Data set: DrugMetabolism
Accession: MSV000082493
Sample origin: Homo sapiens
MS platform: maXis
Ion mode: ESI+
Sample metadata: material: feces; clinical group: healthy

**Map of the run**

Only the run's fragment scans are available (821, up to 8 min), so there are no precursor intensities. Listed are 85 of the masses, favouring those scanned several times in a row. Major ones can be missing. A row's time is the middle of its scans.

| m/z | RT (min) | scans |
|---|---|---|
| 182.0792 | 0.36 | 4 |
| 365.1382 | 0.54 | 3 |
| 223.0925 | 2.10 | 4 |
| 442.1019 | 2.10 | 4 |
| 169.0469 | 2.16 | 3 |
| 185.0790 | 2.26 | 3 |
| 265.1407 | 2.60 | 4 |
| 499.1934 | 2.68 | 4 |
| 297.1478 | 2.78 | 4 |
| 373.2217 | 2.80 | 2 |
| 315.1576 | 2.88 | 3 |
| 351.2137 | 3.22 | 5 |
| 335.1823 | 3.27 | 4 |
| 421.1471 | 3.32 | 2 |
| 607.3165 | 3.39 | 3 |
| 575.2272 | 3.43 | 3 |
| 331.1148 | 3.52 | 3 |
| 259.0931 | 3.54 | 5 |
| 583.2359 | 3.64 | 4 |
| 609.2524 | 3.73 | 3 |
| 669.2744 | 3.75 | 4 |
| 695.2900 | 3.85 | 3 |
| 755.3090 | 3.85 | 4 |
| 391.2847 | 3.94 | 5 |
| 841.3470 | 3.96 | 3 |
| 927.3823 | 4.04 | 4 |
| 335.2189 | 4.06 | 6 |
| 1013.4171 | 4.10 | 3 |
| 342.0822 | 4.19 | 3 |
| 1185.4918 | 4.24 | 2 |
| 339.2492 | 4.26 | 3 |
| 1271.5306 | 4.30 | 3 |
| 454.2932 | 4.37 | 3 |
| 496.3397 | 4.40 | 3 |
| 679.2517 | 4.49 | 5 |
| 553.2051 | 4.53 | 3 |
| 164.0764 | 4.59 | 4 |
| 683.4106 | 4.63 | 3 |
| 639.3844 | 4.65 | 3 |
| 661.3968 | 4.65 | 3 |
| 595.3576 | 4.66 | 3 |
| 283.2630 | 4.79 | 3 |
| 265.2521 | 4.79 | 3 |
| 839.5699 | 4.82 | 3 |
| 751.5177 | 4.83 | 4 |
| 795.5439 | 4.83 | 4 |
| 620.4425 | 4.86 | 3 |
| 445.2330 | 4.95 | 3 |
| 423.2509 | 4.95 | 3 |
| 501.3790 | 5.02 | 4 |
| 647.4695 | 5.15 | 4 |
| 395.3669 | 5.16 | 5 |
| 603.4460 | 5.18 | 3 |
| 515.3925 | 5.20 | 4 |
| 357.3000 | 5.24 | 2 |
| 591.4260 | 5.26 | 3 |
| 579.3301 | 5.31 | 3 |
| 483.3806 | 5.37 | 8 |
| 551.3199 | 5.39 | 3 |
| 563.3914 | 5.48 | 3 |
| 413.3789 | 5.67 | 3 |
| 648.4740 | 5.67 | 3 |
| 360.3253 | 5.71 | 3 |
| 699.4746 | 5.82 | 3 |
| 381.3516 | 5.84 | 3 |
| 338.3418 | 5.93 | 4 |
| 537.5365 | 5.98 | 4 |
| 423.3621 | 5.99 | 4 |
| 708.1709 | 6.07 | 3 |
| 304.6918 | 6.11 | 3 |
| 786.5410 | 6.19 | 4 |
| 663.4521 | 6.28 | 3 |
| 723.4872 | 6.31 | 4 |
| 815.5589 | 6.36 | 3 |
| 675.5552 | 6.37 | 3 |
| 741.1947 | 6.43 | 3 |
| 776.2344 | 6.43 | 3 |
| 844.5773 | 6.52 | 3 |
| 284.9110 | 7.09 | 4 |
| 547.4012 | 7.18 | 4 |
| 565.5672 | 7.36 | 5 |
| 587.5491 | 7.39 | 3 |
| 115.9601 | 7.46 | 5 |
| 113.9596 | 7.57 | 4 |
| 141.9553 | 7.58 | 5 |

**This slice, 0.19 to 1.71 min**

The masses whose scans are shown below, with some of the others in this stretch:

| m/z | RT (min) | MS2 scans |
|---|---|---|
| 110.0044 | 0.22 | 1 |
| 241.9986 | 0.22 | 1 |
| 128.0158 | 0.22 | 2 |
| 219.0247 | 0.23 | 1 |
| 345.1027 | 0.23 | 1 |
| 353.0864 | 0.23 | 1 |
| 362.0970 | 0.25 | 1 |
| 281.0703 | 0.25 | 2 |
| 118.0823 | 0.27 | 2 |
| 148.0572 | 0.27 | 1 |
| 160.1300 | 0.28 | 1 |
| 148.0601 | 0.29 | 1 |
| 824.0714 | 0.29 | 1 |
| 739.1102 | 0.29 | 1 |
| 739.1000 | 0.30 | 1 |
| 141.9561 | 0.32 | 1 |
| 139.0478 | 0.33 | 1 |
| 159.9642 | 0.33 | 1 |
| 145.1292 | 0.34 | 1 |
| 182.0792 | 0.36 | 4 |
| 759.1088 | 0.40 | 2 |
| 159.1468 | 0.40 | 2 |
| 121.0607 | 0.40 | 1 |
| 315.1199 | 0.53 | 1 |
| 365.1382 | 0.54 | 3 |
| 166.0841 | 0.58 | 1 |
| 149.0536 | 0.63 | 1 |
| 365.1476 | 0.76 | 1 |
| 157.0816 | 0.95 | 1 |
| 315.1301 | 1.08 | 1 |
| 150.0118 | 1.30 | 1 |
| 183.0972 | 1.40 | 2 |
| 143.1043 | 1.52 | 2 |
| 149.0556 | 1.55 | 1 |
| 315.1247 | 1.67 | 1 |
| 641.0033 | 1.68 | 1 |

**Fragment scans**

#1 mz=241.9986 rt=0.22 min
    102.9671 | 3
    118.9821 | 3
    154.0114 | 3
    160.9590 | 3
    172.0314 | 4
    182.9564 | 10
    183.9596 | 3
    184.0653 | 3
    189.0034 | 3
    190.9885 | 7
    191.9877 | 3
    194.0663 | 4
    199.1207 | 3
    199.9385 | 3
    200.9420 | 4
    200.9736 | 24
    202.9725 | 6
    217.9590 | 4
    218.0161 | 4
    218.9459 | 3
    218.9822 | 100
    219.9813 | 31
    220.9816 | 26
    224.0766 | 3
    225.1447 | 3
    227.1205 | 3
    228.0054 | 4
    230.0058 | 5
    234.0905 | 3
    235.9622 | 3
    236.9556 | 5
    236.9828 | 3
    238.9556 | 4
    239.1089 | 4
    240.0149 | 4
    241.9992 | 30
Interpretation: Reads as inorganic or metal-containing ion. (p = 0.80)

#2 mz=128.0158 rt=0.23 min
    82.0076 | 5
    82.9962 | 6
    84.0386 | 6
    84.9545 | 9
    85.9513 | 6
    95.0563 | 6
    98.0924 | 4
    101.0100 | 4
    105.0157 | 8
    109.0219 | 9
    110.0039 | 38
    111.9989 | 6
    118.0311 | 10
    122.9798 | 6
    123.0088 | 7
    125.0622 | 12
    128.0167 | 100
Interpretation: Ion formula C5H6NOS+; adduct and structure open. A better scan would help confirm this.

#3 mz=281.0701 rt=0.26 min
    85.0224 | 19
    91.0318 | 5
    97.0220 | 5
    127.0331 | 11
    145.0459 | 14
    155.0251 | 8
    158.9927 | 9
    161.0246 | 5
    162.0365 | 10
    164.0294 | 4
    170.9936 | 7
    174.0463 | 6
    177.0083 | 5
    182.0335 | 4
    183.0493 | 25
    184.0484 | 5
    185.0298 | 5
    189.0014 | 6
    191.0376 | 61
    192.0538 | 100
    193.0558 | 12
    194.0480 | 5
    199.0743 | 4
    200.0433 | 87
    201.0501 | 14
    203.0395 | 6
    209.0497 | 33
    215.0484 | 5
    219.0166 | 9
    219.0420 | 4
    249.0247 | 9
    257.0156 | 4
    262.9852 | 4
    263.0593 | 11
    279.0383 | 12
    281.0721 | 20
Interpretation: Probably not a sample metabolite as such: calcium adduct ion, CaC12H17O5+. (p = 0.55)

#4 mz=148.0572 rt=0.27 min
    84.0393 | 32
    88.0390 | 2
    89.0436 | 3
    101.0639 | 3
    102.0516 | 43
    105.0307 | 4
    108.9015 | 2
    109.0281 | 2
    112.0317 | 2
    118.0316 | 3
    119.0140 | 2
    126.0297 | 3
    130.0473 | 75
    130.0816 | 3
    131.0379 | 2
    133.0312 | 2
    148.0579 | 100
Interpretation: Ion formula probably C3H11NNaO4+. This ion alone may not settle the call.

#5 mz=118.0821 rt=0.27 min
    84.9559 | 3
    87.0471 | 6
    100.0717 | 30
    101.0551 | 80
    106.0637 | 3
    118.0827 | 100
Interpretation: Neutral losses: NH3 to 101.0551, H2O to 100.0717.

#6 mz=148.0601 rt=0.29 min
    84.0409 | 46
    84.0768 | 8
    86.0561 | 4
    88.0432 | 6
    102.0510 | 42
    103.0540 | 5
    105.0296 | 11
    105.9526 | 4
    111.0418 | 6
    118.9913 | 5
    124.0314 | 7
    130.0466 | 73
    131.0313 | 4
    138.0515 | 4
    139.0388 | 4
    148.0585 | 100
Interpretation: Ion formula C5H10NO4+; adduct and structure open.

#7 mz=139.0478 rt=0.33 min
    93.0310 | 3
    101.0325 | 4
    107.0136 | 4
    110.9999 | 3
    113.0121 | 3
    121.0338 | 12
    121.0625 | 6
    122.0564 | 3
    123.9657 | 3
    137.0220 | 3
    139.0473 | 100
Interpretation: Ion formula C4H8N2NaO2+; adduct and structure open. A better scan would help confirm this.

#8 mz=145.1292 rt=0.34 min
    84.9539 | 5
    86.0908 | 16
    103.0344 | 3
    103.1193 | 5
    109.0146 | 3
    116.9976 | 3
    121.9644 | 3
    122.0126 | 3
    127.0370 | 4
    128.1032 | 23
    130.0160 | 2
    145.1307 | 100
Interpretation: Neutral losses: NH3 to 128.1032, C2H2O to 103.1193.

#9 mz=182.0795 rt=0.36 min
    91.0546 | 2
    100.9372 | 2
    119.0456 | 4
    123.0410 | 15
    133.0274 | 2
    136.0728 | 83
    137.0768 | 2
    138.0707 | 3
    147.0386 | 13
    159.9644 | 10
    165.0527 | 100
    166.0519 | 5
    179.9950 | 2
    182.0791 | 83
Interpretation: Tyrosine, C9H11NO3, [M+H]+, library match (level 2). SMILES NC(Cc1ccc(O)cc1)C(=O)O. Class: Organic acids and derivatives / Carboxylic acids and derivatives.
Annotated peaks: 182.0791 precursor; 165.0527 C9H9O3+ (loss of NH3); 91.0546 C7H7+ (loss of C2H5NO3)

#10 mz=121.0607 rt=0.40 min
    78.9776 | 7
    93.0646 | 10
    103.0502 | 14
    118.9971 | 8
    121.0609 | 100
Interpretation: Ion C3H9N2O3+, likely [M+H]+ of C3H8N2O3; structure open. (p = 0.89).
Annotated peaks: 121.0609 precursor; 103.0502 C3H7N2O2+ (loss of H2O); 93.0646 C2H9N2O2+ (loss of CO)

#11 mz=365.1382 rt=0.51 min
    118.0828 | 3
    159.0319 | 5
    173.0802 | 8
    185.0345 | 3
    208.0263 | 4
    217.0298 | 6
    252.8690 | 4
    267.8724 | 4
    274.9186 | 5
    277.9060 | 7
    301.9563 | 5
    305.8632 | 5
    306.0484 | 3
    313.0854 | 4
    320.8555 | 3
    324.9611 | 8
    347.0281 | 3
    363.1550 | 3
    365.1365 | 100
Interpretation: Ion formula probably C20H22NaO5+. This ion alone may not settle the call.

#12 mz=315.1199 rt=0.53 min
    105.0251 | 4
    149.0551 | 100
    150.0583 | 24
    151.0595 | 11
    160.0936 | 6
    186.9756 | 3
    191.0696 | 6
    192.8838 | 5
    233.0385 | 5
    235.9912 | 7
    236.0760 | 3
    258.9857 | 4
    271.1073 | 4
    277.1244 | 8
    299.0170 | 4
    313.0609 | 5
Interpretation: Ion formula probably C18H19O5+. A better scan would help confirm this. Much of the strong signal is not assigned to this ion.

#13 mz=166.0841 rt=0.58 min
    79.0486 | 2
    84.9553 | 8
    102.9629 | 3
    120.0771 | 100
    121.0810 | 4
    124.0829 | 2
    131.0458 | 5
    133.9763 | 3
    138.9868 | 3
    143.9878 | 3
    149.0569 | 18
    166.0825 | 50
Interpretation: Ranked ion formulas (unconfirmed): C7H13NNaO2+, score 0.20. Neutral losses: NH3 to 149.0569, CH2O2 to 120.0771.

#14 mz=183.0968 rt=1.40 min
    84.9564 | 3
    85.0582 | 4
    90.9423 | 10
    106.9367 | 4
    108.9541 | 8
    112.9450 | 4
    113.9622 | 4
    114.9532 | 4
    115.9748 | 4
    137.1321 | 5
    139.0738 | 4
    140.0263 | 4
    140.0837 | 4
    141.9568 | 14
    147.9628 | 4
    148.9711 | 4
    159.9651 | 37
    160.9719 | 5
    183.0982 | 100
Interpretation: Reads as inorganic or metal-containing ion. A better scan would help confirm this. (p = 0.78)

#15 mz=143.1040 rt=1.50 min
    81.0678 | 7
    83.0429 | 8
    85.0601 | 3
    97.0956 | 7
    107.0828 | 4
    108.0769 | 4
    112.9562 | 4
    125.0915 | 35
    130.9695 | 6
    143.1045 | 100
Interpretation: Ion formula probably C6H16NaO2+. This ion alone may not settle the call. (p = 0.85).
Annotated peaks: 143.1045 precursor; 125.0915 C6H14NaO+ (loss of H2O)

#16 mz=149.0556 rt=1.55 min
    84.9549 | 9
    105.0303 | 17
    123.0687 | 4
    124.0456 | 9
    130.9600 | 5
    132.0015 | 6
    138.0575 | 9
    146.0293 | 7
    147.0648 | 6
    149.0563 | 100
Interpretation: Ion formula probably C7H10NaO2+. A better scan would help confirm this.

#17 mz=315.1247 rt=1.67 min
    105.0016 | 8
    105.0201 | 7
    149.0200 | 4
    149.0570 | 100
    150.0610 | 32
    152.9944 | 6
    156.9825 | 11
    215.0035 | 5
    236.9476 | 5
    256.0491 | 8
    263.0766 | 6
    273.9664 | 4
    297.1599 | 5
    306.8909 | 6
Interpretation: Ion formula probably C18H19O5+. A better scan would help confirm this. Much of the strong signal is not assigned to this ion.

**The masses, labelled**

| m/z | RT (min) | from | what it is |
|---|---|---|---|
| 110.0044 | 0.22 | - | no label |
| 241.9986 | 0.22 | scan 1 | probably an inorganic or metal-containing ion |
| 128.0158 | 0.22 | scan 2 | probably C5H6NOS+ |
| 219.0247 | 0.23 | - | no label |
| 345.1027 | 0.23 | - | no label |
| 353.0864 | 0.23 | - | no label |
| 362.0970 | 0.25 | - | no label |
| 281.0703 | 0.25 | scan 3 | probably a calcium adduct ion |
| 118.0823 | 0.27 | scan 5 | no label |
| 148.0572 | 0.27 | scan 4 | tentatively C3H11NNaO4+ |
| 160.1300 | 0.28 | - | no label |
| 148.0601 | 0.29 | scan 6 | probably C5H10NO4+ |
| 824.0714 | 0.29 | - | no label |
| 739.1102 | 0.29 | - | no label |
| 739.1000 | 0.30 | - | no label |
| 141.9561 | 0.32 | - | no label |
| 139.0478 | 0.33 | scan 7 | probably C4H8N2NaO2+ |
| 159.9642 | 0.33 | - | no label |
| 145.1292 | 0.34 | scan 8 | no label |
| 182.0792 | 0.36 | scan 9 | putatively Tyrosine, C9H11NO3 [M+H]+ |
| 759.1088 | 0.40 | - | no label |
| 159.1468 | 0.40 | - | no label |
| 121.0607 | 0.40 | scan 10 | probably C3H8N2O3 [M+H]+ |
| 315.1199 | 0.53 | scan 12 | tentatively C18H19O5+ (the spectrum may be mixed) |
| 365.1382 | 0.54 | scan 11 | tentatively C20H22NaO5+ |
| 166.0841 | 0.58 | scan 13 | no label |
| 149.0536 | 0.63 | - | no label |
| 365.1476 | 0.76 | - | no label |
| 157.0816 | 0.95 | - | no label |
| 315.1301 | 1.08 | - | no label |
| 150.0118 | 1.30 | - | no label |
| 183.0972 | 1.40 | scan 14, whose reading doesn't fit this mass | no label |
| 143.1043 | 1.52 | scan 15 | tentatively C6H16NaO2+ |
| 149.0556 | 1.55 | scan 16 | tentatively C7H10NaO2+ |
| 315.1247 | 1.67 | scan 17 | tentatively C18H19O5+ (the spectrum may be mixed) |
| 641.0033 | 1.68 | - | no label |